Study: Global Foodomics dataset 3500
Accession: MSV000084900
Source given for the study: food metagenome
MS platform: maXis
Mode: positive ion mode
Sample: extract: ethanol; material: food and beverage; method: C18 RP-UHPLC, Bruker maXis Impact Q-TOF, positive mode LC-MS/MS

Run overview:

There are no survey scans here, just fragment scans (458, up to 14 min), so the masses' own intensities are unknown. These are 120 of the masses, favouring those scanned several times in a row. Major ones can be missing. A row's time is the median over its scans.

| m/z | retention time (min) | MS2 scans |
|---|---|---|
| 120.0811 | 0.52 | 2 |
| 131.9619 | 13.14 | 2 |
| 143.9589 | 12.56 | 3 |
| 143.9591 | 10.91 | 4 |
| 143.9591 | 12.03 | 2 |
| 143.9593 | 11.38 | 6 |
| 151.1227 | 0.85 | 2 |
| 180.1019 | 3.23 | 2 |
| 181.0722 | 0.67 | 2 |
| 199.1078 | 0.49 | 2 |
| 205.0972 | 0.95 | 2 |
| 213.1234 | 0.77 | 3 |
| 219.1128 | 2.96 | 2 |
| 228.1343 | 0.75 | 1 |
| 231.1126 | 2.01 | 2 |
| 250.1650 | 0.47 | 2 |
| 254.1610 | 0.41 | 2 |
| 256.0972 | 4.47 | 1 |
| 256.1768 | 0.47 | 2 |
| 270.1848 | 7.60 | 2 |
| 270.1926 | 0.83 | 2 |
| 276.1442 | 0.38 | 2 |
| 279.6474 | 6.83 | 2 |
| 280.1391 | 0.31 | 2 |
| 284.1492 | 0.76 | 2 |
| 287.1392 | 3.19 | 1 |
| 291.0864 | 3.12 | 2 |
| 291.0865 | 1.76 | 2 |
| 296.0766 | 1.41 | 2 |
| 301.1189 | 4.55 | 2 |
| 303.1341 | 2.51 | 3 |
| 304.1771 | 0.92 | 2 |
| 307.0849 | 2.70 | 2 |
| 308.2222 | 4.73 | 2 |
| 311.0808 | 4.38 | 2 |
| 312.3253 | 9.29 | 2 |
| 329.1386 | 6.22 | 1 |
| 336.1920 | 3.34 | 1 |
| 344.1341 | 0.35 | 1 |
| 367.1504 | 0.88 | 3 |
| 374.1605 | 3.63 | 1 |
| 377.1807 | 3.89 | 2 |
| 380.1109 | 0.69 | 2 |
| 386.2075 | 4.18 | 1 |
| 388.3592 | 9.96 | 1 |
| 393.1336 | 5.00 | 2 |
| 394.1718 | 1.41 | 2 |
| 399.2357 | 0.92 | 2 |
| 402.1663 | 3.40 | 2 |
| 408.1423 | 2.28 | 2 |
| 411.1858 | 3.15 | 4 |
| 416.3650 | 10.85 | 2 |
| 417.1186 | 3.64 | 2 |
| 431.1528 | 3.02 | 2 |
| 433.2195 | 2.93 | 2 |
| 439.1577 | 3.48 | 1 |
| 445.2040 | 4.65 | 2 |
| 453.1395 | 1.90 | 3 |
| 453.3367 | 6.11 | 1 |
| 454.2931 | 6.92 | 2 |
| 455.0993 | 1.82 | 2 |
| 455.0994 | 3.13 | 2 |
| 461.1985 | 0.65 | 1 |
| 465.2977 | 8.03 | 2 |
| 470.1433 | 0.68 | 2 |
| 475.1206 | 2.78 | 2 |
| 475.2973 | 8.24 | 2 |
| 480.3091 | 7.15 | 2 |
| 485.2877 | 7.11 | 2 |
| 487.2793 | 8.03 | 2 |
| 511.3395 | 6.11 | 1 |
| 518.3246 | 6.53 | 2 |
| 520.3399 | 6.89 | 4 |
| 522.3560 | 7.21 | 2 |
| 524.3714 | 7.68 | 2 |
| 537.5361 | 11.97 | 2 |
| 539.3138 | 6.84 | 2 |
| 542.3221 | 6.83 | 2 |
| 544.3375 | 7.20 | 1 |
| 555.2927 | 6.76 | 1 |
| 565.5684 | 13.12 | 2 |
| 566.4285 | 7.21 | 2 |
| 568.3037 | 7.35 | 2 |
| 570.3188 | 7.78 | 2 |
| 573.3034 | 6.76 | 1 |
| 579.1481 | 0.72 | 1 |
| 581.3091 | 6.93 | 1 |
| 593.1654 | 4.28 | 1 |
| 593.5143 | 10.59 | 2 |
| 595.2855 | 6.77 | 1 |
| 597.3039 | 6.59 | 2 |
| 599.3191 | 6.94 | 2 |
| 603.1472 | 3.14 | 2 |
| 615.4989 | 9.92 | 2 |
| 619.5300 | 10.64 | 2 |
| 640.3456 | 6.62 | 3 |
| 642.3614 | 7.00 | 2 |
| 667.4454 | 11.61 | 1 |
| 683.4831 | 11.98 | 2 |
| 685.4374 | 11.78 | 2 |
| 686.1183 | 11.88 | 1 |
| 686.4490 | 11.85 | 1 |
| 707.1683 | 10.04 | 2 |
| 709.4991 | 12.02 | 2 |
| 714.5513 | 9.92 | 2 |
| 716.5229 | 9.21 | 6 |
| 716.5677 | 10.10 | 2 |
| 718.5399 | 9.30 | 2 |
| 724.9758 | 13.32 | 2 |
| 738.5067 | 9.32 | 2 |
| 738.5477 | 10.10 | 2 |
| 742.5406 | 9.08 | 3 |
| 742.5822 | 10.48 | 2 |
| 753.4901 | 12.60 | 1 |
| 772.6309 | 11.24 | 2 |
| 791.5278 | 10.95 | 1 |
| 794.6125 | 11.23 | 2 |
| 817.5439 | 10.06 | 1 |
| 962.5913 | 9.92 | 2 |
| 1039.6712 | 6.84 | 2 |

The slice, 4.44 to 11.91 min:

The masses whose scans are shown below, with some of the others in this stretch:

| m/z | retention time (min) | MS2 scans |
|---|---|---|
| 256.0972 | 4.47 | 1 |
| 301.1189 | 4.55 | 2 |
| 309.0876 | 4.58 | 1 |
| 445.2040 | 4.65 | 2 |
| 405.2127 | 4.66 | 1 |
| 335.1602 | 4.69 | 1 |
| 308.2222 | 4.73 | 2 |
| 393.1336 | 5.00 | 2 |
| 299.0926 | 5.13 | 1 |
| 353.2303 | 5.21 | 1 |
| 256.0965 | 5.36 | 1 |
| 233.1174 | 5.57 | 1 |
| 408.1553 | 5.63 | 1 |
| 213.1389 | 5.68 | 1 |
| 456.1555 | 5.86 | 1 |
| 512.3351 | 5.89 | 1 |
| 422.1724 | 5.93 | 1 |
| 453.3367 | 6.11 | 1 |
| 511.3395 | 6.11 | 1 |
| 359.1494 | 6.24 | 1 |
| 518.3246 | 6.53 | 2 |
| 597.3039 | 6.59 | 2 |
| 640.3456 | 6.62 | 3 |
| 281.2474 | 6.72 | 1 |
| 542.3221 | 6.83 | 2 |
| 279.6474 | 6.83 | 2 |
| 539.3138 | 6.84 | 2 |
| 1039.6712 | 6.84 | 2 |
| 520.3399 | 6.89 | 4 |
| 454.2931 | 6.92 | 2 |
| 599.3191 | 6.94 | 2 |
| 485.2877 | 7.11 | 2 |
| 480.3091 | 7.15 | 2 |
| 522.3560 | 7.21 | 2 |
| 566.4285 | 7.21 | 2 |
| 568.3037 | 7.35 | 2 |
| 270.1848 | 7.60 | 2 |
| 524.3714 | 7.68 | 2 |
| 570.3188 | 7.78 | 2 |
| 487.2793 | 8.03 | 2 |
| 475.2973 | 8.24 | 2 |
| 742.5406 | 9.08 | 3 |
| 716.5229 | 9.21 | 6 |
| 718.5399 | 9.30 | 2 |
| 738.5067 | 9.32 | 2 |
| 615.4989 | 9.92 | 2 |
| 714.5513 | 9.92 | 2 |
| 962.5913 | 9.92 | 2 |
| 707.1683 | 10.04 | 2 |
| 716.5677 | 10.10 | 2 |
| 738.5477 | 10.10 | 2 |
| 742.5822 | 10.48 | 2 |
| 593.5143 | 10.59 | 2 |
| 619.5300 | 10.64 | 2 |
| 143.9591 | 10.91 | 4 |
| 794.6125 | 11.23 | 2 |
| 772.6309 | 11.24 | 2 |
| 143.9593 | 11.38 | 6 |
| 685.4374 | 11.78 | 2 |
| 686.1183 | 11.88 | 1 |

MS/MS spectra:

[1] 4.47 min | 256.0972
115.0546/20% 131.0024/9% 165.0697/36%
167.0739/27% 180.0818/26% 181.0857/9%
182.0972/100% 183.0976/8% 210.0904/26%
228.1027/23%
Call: [M+H]+ of C15H13NO3; best candidate, uncertain: O=Cc1ccc2n1C(Cc1ccccc1)C(=O)OC2.
Peak formulas, by exact mass: 228.1027: C14H14NO2+ loss of CO; 210.0904: C14H12NO+ loss of CH2O2; 182.0972: C13H12N+ loss of C2H2O3; 180.0818: C13H10N+ loss of C2H4O3; 167.0739: C12H9N+•; 165.0697: C13H9+ loss of C2H5NO3; 115.0546: C9H7+
Chance of each structure for C15H13NO3 [M+H]+: 54% O=Cc1ccc2n1C(Cc1ccccc1)C(=O)OC2; 4% O=C(O)Cc1cc2c([nH]1)C(=O)c1ccccc1CC2; 42% none of these

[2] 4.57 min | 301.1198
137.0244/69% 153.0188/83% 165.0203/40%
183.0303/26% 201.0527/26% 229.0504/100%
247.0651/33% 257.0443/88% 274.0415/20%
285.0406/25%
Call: No confident formula. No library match.

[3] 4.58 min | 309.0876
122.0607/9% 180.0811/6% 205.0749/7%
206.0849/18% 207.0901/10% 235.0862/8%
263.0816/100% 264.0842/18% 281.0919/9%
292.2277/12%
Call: [M+H]+ of C17H12N2O4, probably Flazin, O=C(O)c1cc2c([nH]c3ccccc32)c(-c2ccc(CO)o2)n1. Class: Harmala alkaloids.
Peak formulas, by exact mass: 281.0919: C16H13N2O3+ loss of CO; 263.0816: C16H11N2O2+ loss of CH2O2; 235.0862: C15H11N2O+ loss of C2H2O3; 206.0849: C14H10N2+•; 180.0811: C13H10N+; 122.0607: C7H8NO+
Chance of each structure for C17H12N2O4 [M+H]+: 80% Flazin, O=C(O)c1cc2c([nH]c3ccccc32)c(-c2ccc(CO)o2)n1; 20% none of these

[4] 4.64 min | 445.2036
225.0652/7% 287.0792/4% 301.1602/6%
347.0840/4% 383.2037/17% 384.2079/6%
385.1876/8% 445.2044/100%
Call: Best ion formula, uncertain: C19H34NaO10+. A better scan would help confirm this.

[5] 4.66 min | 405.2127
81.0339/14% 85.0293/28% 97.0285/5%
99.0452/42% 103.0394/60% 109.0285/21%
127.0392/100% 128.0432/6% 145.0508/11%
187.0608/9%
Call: Best ion formula, uncertain: C19H33O9+.
Peak formulas, by exact mass: 187.0608: C8H11O5+; 127.0392: C6H7O3+; 109.0285: C6H5O2+; 103.0394: C4H7O3+; 97.0285: C5H5O2+; 85.0293: C4H5O2+; 81.0339: C5H5O+

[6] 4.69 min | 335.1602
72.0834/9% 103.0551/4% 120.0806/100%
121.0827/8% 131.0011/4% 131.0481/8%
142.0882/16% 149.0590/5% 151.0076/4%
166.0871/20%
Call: Ion C17H23N2O5+, likely [M+H]+ of C17H22N2O5; structure open. Class: Carboxylic acids and derivatives.
Peak formulas, by exact mass: 166.0871: C9H12NO2+; 149.0590: C9H9O2+; 120.0806: C8H10N+
Chance of each structure for C17H22N2O5 [M+H]+: 20% CC(=O)C(=O)NC(C(=O)NC(Cc1ccccc1)C(=O)O)C(C)C (in silico); 80% none of these

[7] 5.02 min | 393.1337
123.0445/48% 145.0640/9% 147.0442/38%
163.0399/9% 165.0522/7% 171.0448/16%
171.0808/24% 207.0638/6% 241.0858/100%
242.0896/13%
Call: Ion C23H21O6+, likely [M+H]+ of C23H20O6; structure open.
Peak formulas, by exact mass: 241.0858: C15H13O3+; 171.0808: C12H11O+; 171.0448: C11H7O2+; 163.0399: C9H7O3+; 147.0442: C9H7O2+; 145.0640: C10H9O+; 123.0445: C7H7O2+
Chance of each structure for C23H20O6 [M+H]+: 17% Oc1ccc(C2Oc3c(C=Cc4ccccc4)c(O)cc(O)c3CC2O)cc1O (in silico); 83% none of these

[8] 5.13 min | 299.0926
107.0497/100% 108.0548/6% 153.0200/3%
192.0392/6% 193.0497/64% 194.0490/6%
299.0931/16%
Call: Ion C17H15O5+, likely [M+H]+ of C17H14O5; structure open. Class: Benzopyrans.
Peak formulas, by exact mass: 299.0931: C17H15O5+ (precursor); 193.0497: C10H9O4+; 107.0497: C7H7O+

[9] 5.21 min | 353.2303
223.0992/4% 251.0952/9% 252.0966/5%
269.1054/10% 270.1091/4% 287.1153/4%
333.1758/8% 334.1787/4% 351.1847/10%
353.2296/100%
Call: Best ion formula, uncertain: C18H34NaO5+.

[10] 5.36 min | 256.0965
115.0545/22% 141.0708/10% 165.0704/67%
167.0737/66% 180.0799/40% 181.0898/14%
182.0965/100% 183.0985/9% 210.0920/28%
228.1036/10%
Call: Ion C15H14NO3+, likely [M+H]+ of C15H13NO3; structure open.
Peak formulas, by exact mass: 210.0920: C14H12NO+ loss of CH2O2; 182.0965: C13H12N+ loss of C2H2O3; 180.0799: C13H10N+ loss of C2H4O3; 167.0737: C12H9N+•; 165.0704: C13H9+ loss of C2H5NO3; 141.0708: C11H9+; 115.0545: C9H7+
Chance of each structure for C15H13NO3 [M+H]+: 37% O=Cc1ccc2n1C(Cc1ccccc1)C(=O)OC2; 4% O=C(O)Cc1cc2c([nH]1)C(=O)c1ccccc1CC2; 59% none of these

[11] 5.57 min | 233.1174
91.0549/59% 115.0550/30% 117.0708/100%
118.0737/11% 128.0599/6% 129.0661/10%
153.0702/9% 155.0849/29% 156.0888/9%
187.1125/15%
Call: Ion C14H17O3+, likely [M+H]+ of C14H16O3; structure open. A better scan would help confirm this.
Peak formulas, by exact mass: 187.1125: C13H15O+ loss of CH2O2; 155.0849: C12H11+ loss of C2H6O3; 153.0702: C12H9+; 117.0708: C9H9+; 115.0550: C9H7+; 91.0549: C7H7+

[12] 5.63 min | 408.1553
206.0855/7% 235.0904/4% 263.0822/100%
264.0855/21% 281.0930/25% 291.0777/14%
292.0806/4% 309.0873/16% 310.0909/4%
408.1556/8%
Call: Ion C22H22N3O5+, likely [M+H]+ of C22H21N3O5; structure open.
Peak formulas, by exact mass: 408.1556: C22H22N3O5+ (precursor); 309.0873: C17H13N2O4+ loss of C5H9NO; 281.0930: C16H13N2O3+; 263.0822: C16H11N2O2+
Chance of each structure for C22H21N3O5 [M+H]+: 23% CC(C)C(NC(=O)c1cc2c([nH]c3ccccc32)c(-c2ccc(CO)o2)n1)C(=O)O (in silico); 77% none of these

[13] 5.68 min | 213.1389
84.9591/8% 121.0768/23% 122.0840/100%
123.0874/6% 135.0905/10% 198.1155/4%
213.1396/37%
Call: Ion C14H17N2+, likely [M+H]+ of C14H16N2; structure open.
Peak formulas, by exact mass: 213.1396: C14H17N2+ (precursor); 122.0840: C7H10N2+•; 121.0768: C7H9N2+ loss of C7H8
Chance of each structure for C14H16N2 [M+H]+: 9% 3,5-dimethyl-2-(2-phenylethyl)pyrazine, Cc1cnc(CCc2ccccc2)c(C)n1; 3% 2,5-dimethyl-3-(2-phenylethyl)pyrazine, Cc1cnc(C)c(CCc2ccccc2)n1 (in silico); 88% none of these

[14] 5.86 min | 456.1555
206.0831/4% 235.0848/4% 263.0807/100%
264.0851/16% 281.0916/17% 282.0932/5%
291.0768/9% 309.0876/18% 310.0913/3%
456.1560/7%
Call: Ion C26H22N3O5+, likely [M+H]+ of C26H21N3O5; structure open.
Peak formulas, by exact mass: 456.1560: C26H22N3O5+ (precursor); 309.0876: C17H13N2O4+; 291.0768: C17H11N2O3+; 281.0916: C16H13N2O3+; 263.0807: C16H11N2O2+
Chance of each structure for C26H21N3O5 [M+H]+: 21% O=C(NC(Cc1ccccc1)C(=O)O)c1cc2c([nH]c3ccccc32)c(-c2ccc(CO)o2)n1 (in silico); 79% none of these

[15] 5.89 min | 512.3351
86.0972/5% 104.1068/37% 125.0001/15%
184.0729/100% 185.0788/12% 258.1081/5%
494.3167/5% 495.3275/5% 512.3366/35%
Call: A weak lead: LPC 16:0;O, C24H50NO8P, [M+H]+.
Peak formulas, by exact mass: 512.3366: C24H51NO8P+ (precursor); 184.0729: C5H15NO4P+; 125.0001: C2H6O4P+; 104.1068: C5H14NO+; 86.0972: C5H12N+

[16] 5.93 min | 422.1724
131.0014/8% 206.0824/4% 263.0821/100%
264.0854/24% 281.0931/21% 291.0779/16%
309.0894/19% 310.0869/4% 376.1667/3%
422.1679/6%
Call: Ion C23H24N3O5+, likely [M+H]+ of C23H23N3O5; structure open.
Peak formulas, by exact mass: 422.1679: C23H24N3O5+ (precursor); 310.0869: C21H12NO2+; 309.0894: C20H11N3O+•; 281.0931: C16H13N2O3+; 263.0821: C16H11N2O2+
Chance of each structure for C23H23N3O5 [M+H]+: 11% CC(C)CC(NC(=O)c1cc2c([nH]c3ccccc32)c(-c2ccc(CO)o2)n1)C(=O)O (in silico); 8% CCC(C)C(NC(=O)c1cc2c([nH]c3ccccc32)c(-c2ccc(CO)o2)n1)C(=O)O (in silico); 81% none of these

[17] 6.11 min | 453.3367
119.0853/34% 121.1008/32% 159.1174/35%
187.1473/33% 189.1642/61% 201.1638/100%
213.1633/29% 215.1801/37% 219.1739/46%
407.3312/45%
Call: Ion formula C30H45O3+; adduct and structure open. Class: Prenol lipids.
Peak formulas, by exact mass: 407.3312: C29H43O+ loss of CH2O2; 219.1739: C15H23O+; 215.1801: C16H23+; 213.1633: C16H21+; 201.1638: C15H21+; 189.1642: C14H21+; 187.1473: C14H19+; 159.1174: C12H15+; 121.1008: C9H13+; 119.0853: C9H11+

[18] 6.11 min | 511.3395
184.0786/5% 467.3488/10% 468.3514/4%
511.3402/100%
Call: Tentatively Asiatic Acid, CC1CCC2(C(=O)O)CCC3(C)C(=CCC4C5(C)CC(O)C(O)C(C)(CO)C5CCC43C)C2C1C or a related isomer (C30H48O5, [M+Na]+).
Peak formulas, by exact mass: 511.3402: C30H48NaO5+ (precursor); 467.3488: C29H48NaO3+ loss of CO2
Chance of each structure for C30H48O5 [M+Na]+: 48% Asiatic Acid, CC1CCC2(C(=O)O)CCC3(C)C(=CCC4C5(C)CC(O)C(O)C(C)(CO)C5CCC43C)C2C1C; 14% bayogenin, CC1(C)CCC2(C(=O)O)CCC3(C)C(=CCC4C5(C)CC(O)C(O)C(C)(CO)C5CCC43C)C2C1; 13% euscaphic acid, CC1CCC2(C(=O)O)CCC3(C)C(=CCC4C5(C)CC(O)C(O)C(C)(C)C5CCC43C)C2C1(C)O; 5% arjunic acid, CC1(C)CCC2(C(=O)O)CCC3(C)C(=CCC4C5(C)CC(O)C(O)C(C)(C)C5CCC43C)C2C1O; 20% none of these

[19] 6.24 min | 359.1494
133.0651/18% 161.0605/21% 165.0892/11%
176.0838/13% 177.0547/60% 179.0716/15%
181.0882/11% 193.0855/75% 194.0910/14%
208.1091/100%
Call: Ion C20H23O6+, likely [M+H]+ of C20H22O6; structure open.
Peak formulas, by exact mass: 208.1091: C12H16O3+•; 193.0855: C11H13O3+; 177.0547: C10H9O3+; 176.0838: C11H12O2+•; 161.0605: C10H9O2+; 133.0651: C9H9O+
Chance of each structure for C20H22O6 [M+H]+: 15% COc1cc(C2Oc3cc(C(C)=O)ccc3OC2C)cc(OC)c1OC (in silico); 85% none of these

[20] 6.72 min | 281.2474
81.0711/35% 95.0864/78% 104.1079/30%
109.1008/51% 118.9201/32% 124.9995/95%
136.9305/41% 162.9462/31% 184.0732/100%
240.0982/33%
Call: Small ions: 109.1008 C8H13+. No confident formula. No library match.

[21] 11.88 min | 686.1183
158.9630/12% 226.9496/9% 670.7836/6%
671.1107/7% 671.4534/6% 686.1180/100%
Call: Reads as inorganic or metal-containing ion.

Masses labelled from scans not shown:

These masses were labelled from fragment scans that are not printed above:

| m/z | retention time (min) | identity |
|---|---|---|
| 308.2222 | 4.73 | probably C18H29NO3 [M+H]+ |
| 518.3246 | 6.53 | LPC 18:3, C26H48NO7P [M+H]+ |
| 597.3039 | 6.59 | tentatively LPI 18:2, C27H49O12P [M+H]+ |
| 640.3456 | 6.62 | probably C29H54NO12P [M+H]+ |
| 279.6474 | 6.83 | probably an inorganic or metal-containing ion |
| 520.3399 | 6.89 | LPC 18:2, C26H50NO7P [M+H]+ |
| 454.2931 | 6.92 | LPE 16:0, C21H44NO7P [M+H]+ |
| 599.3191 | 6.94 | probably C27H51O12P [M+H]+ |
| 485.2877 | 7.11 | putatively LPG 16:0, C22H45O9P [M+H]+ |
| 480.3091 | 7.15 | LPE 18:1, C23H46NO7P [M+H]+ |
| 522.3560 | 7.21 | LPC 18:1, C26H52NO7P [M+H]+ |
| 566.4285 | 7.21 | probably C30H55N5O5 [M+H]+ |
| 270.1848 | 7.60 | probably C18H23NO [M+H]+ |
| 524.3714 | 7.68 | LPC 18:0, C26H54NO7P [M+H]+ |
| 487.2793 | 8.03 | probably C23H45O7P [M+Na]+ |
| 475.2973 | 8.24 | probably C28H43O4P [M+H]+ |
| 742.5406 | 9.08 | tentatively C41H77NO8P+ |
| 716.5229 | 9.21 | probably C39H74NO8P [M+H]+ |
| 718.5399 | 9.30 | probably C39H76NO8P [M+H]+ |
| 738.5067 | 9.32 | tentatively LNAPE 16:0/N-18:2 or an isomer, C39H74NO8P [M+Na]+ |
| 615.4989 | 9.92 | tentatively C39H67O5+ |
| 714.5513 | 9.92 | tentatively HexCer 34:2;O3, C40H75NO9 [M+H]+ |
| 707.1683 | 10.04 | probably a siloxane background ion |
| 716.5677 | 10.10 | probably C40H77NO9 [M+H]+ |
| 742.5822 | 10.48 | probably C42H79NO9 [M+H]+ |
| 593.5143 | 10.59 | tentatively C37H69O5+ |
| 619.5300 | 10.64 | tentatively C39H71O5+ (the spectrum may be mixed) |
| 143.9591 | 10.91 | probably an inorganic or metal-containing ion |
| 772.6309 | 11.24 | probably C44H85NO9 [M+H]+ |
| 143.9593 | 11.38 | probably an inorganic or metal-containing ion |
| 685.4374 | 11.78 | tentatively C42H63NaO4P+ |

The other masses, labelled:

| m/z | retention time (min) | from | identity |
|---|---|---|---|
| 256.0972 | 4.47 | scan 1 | tentatively O=Cc1ccc2n1C(Cc1ccccc1)C(=O)OC2, C15H13NO3 [M+H]+ |
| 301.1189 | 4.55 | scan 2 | no label |
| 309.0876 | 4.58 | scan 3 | likely Flazin, C17H12N2O4 [M+H]+ |
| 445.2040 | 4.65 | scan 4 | tentatively C19H34NaO10+ |
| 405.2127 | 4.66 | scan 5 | tentatively C19H33O9+ |
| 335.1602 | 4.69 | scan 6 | probably C17H22N2O5 [M+H]+ |
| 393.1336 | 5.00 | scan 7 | probably C23H20O6 [M+H]+ |
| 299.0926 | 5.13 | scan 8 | probably C17H14O5 [M+H]+ |
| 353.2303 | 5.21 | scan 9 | tentatively C18H34NaO5+ |
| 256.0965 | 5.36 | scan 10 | probably C15H13NO3 [M+H]+ |
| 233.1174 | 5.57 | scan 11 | probably C14H16O3 [M+H]+ |
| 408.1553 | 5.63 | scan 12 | probably C22H21N3O5 [M+H]+ |
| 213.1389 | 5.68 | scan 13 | probably C14H16N2 [M+H]+ |
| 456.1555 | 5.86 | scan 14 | probably C26H21N3O5 [M+H]+ |
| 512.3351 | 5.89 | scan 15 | tentatively LPC 16:0;O, C24H50NO8P [M+H]+ |
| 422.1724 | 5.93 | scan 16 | probably C23H23N3O5 [M+H]+ |
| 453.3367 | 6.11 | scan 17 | C30H45O3+ |
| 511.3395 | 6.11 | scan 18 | tentatively Asiatic Acid or an isomer, C30H48O5 [M+Na]+ |
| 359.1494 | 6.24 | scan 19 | probably C20H22O6 [M+H]+ |
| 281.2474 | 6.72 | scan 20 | no label |
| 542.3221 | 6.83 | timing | probably [M+Na]+ of the molecule that gives 520.3399 (LPC 18:2) |
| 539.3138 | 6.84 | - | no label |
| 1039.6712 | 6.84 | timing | probably [2M+H]+ of the molecule that gives 520.3399 (LPC 18:2) |
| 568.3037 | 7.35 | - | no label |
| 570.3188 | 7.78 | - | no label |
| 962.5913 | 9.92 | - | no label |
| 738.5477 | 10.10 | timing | probably [M+Na]+ of the molecule that gives 716.5677 (C40H77NO9) |
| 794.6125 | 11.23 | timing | probably [M+Na]+ of the molecule that gives 772.6309 (C44H85NO9) |
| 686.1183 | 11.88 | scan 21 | probably an inorganic or metal-containing ion |

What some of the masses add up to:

- At 6.89 min, 3 masses probably come from one molecule, LPC 18:2 (C26H50NO7P): 520.3399 [M+H]+, 542.3221 [M+Na]+ and 1039.6712 [2M+H]+.
- At 10.10 min, 2 masses probably come from one molecule, C40H77NO9: 716.5677 [M+H]+ and 738.5477 [M+Na]+.
- At 11.24 min, 2 masses probably come from one molecule, C44H85NO9: 772.6309 [M+H]+ and 794.6125 [M+Na]+.